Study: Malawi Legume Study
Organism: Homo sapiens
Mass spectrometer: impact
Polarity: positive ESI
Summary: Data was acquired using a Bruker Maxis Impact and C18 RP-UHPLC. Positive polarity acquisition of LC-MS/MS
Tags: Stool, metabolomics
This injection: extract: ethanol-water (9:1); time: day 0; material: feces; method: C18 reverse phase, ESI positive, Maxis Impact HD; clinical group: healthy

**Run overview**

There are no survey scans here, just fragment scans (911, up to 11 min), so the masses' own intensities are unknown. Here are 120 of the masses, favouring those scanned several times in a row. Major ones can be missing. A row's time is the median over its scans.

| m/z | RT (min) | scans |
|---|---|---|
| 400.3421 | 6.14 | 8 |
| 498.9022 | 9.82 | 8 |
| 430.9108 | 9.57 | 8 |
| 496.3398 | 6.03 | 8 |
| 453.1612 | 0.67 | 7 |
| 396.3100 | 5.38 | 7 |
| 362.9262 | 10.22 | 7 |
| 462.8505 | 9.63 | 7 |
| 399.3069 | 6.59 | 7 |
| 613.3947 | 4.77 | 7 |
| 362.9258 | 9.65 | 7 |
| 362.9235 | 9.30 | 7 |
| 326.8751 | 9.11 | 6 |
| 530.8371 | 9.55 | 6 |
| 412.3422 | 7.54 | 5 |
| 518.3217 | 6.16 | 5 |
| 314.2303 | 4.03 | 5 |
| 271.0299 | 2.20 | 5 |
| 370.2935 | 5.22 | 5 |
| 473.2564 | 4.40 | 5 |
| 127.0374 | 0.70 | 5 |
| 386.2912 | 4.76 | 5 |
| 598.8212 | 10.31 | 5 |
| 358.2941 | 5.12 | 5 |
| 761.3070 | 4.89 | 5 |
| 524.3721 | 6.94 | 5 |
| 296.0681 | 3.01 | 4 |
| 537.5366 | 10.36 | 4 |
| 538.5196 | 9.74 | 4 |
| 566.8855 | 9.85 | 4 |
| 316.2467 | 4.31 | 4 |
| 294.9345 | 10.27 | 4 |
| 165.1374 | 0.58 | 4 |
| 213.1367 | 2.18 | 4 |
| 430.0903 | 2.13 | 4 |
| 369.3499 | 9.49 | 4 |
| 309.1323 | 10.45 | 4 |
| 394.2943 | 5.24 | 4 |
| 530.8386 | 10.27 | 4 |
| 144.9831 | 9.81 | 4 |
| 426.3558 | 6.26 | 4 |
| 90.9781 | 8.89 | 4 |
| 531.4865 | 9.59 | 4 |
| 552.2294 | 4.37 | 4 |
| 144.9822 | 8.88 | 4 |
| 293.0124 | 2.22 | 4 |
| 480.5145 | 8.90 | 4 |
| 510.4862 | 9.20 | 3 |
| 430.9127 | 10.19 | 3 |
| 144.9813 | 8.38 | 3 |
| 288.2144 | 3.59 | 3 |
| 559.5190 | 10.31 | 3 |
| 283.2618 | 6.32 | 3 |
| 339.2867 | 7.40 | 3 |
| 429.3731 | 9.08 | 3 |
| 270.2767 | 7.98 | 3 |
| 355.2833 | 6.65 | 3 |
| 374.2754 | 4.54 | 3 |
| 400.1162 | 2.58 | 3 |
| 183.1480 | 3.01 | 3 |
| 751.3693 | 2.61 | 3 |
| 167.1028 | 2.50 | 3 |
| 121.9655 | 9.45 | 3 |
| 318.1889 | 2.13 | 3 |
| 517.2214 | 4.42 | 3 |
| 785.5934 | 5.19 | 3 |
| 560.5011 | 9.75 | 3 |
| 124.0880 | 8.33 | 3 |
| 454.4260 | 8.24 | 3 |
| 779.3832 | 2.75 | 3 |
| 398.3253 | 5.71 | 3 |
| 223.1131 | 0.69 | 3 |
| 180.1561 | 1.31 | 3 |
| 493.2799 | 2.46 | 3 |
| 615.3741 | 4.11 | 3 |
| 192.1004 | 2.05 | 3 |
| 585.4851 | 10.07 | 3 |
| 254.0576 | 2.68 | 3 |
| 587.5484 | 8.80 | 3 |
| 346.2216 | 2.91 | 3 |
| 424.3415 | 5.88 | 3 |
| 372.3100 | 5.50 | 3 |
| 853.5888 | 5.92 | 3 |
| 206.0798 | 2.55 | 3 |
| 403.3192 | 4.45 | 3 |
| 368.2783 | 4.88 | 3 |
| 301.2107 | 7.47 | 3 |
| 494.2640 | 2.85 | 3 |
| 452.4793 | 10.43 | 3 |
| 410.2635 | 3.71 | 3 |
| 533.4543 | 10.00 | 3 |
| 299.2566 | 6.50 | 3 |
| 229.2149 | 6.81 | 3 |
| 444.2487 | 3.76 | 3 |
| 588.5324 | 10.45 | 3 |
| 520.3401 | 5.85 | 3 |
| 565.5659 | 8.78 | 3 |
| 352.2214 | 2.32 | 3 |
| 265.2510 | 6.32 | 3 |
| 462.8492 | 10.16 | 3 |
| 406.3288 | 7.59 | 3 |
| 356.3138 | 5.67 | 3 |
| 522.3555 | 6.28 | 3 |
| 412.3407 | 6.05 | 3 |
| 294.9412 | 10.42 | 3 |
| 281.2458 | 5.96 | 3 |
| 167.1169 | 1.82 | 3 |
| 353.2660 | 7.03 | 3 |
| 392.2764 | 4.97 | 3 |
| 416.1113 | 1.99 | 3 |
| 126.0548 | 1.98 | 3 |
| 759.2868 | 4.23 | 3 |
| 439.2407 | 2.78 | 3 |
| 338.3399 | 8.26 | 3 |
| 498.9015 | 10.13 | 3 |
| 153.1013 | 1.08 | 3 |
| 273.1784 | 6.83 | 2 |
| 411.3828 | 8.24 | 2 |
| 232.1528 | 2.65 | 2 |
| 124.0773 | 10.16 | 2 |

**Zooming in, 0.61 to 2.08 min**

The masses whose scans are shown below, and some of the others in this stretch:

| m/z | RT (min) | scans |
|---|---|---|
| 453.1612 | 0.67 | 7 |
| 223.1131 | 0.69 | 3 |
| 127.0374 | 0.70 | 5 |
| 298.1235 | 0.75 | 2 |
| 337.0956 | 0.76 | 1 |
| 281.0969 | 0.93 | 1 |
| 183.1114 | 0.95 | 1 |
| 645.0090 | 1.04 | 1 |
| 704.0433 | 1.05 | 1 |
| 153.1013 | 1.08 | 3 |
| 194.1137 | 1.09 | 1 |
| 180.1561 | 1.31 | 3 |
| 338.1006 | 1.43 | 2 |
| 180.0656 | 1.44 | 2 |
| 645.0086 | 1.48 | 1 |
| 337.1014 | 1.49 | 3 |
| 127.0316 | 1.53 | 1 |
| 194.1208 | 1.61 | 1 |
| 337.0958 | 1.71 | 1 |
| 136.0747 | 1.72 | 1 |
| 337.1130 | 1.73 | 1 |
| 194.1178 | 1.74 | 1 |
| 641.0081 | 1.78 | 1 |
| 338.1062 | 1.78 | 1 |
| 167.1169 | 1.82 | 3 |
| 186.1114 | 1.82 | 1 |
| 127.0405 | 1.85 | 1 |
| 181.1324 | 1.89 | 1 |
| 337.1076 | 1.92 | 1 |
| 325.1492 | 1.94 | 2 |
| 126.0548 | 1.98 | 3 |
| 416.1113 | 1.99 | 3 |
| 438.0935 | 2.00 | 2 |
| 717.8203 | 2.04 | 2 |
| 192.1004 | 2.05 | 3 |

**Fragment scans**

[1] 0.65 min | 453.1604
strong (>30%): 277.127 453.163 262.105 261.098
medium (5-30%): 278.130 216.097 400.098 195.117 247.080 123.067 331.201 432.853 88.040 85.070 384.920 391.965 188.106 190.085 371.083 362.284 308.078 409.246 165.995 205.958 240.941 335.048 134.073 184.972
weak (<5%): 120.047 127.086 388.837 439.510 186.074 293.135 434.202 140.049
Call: Ion C19H25N4O9+, likely [M+H]+ of C19H24N4O9; structure open. (p = 0.80). Class: Organooxygen compounds. A better scan would help confirm this.
Peaks:
- 88.040 = C3H6NO2+
- 123.067 = C5H7N4+
- 127.086 = C6H11N2O+
- 140.049 = C10H6N+
- 195.117 = C15H15+
- 205.958 = C4NO9+
- 216.097 = C8H14N3O4+
- 262.105 = C9H16N3O6+
- 277.127 = C12H21O7+
- 293.135 = C11H21N2O7+
- 308.078 = C14H14NO7+
- 371.083 = C13H15N4O9+ (loss of C6H10)
- 453.163 = C19H25N4O9+ (precursor)

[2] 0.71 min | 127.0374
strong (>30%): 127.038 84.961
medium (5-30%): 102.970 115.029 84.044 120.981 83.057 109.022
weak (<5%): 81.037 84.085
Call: Likely inorganic or metal-containing ion. (p = 0.80)

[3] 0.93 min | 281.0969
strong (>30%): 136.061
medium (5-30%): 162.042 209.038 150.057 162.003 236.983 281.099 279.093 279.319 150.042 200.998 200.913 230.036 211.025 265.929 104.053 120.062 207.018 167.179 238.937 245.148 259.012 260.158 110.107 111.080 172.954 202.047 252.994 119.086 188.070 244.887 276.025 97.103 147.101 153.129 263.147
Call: Ion C10H13N6O4+, likely [M+H]+ of C10H12N6O4; structure open. A better scan would help confirm this. (p = 0.85).
Structure candidates for C10H12N6O4 [M+H]+, most likely first:
- 3-hydroxy-2-(7H-purin-6-ylcarbamoylamino)butanoic acid, CC(O)C(NC(=O)Nc1ncnc2nc[nH]c12)C(=O)O, p=0.26
- CC(O)C(NC(=O)Nc1ncnc2[nH]ncc12)C(=O)O, p=0.03
- 5-(6-aminopurin-9-yl)-3,4-dihydroxyoxolane-2-carboxamide, NC(=O)C1OC(n2cnc3c(N)ncnc32)C(O)C1O, p=0.03
- other, p=0.68

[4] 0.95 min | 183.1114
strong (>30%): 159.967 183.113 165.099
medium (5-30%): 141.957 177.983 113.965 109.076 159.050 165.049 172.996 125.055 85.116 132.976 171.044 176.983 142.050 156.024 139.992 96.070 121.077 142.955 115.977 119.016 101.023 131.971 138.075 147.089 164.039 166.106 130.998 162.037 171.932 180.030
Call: Best ion formula, uncertain: C9H15N2O2+. This spectrum alone may not be enough to confirm it. Some main peaks are unassigned, so the spectrum may be mixed.

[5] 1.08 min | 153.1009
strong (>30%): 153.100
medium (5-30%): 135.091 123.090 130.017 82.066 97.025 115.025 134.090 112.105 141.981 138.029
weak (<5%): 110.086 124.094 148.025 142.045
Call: Losses from the precursor: H2O to 135.091, CH2O to 123.090.

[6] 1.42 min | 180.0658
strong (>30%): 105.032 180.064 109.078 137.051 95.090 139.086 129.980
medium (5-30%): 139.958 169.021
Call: Best ion formula, uncertain: C9H10NO3+.

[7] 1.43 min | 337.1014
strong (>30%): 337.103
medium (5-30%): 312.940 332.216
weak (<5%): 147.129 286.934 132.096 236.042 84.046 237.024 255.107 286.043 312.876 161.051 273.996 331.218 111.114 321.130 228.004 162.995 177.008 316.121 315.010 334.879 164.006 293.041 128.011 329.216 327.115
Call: Best ion formula, uncertain: C19H17N2O2S+. A better scan would help confirm this.

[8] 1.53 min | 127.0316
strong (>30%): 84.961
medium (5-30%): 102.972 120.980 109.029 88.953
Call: Likely inorganic or metal-containing ion. (p = 0.80)

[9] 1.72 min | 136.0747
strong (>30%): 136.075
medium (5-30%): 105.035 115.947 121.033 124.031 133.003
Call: Best ion formula, uncertain: C8H10NO+. A better scan would help confirm this.

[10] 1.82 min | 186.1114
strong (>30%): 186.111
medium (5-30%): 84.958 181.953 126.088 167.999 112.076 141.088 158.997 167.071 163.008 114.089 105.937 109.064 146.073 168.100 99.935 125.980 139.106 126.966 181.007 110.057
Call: Best ion formula, uncertain: C9H16NO3+. A better scan would help confirm this.

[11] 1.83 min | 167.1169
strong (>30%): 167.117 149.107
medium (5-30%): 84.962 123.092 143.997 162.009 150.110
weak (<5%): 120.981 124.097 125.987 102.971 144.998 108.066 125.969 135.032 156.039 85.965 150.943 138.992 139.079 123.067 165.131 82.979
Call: Losses from the precursor: H2O to 149.107. Low-mass fragments fit 149.107 C9H13N2+, 123.092 C7H11N2+.

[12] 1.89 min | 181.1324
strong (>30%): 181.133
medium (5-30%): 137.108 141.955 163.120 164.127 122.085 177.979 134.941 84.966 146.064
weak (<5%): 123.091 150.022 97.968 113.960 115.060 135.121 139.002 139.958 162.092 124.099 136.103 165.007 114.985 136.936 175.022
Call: Low-mass fragments fit 137.108 C8H13N2+.

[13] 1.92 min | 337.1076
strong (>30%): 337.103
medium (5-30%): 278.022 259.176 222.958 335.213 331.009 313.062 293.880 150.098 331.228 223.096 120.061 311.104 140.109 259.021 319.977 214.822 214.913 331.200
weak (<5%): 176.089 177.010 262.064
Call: Ion formula C18H18NaO5+; adduct and structure open. Another ion of the same compound would help confirm this.

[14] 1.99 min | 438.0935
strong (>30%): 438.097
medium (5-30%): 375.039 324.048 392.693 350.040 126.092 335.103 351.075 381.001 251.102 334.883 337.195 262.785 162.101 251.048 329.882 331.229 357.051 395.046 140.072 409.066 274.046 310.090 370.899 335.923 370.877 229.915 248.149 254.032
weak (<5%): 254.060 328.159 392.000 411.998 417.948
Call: Tentatively Cc1cc(NS(=O)(=O)c2ccc(NC3OC(CO)C(O)C(O)C3O)cc2)no1 (C16H21N3O8S, [M+Na]+). (p = 0.65). Class: Benzene and substituted derivatives. Another ion of the same compound would help confirm this.
Peaks:
- 126.092 = C7H12NO+
- 140.072 = C7H10NO2+
- 162.101 = C7H13N3Na+
- 335.103 = C14H20N2NaO4S+
- 350.040 = C12H13N3NaO6S+ (loss of C4H8O2)
- 409.066 = C15H18N2NaO8S+ (loss of CH3N)
- 438.097 = C16H21N3NaO8S+ (precursor)

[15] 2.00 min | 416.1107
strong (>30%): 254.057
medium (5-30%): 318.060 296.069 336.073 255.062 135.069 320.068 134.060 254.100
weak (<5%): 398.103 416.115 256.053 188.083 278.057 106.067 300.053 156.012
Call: Appears at about the same time as scan 14, and the two masses fit one molecule, C16H21N3O8S, as [M+Na]+ there and [M+H]+ here. Tentatively Cc1cc(NS(=O)(=O)c2ccc(NC3OC(CO)C(O)C(O)C3O)cc2)no1 (C16H21N3O8S, [M+H]+). (p = 0.69). Class: Benzene and substituted derivatives.
Structure candidates for C16H21N3O8S [M+H]+, most likely first:
- Cc1cc(NS(=O)(=O)c2ccc(NC3OC(CO)C(O)C(O)C3O)cc2)no1, p=0.69
- other, p=0.31
Peaks:
- 134.060 = C8H8NO+
- 254.057 = C13H8N3O3+
- 256.053 = C13H10N3OS+
- 318.060 = C15H12NO7+
- 398.103 = C16H20N3O7S+ (loss of H2O)
- 416.115 = C16H22N3O8S+ (precursor)

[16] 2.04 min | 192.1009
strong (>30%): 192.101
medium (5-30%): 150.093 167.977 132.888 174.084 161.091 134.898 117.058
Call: Ion formula C11H14NO2+; adduct and structure open. A better scan would help confirm this.

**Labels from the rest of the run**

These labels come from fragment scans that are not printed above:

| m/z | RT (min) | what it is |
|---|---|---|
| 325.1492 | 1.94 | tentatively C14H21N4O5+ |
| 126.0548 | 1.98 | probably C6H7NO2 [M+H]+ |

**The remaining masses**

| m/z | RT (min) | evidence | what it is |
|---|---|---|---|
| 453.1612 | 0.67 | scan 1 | probably C19H24N4O9 [M+H]+ |
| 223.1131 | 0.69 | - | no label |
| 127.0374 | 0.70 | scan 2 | probably an inorganic or metal-containing ion |
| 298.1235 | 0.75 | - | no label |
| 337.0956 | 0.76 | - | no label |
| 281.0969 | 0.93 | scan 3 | probably C10H12N6O4 [M+H]+ |
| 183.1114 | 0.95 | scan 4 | tentatively C9H15N2O2+ (the spectrum may be mixed) |
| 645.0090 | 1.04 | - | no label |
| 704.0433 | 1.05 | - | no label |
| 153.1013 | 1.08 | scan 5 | no label |
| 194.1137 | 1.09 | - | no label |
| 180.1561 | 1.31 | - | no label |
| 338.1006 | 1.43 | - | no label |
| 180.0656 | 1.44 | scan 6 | tentatively C9H10NO3+ |
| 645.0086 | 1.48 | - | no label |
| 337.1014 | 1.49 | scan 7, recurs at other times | tentatively C19H17N2O2S+ (perhaps background, or a peak's tail) |
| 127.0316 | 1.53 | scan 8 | probably an inorganic or metal-containing ion |
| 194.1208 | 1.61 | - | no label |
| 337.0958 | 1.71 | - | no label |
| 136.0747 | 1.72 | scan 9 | tentatively C8H10NO+ |
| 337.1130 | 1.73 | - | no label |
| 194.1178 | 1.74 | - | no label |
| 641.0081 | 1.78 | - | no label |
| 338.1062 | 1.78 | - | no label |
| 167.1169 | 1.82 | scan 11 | no label |
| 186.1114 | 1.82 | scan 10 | tentatively C9H16NO3+ |
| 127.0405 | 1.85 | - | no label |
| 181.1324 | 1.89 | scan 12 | no label |
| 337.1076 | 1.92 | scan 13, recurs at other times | probably C18H18NaO5+ (perhaps background, or a peak's tail) |
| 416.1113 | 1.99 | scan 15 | tentatively Cc1cc(NS(=O)(=O)c2ccc(NC3OC(CO)C(O)C(O)C3O)cc2)no1, C16H21N3O8S [M+H]+ |
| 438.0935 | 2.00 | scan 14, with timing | probably [M+Na]+ of the molecule that gives 416.1113 (C16H21N3O8S) |
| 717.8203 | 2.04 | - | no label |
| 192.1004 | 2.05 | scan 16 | probably C11H14NO2+ |

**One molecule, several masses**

- At 1.99 min, 2 masses probably come from one molecule, tentatively Cc1cc(NS(=O)(=O)c2ccc(NC3OC(CO)C(O)C(O)C3O)cc2)no1 (C16H21N3O8S): 416.1113 [M+H]+ and 438.0935 [M+Na]+.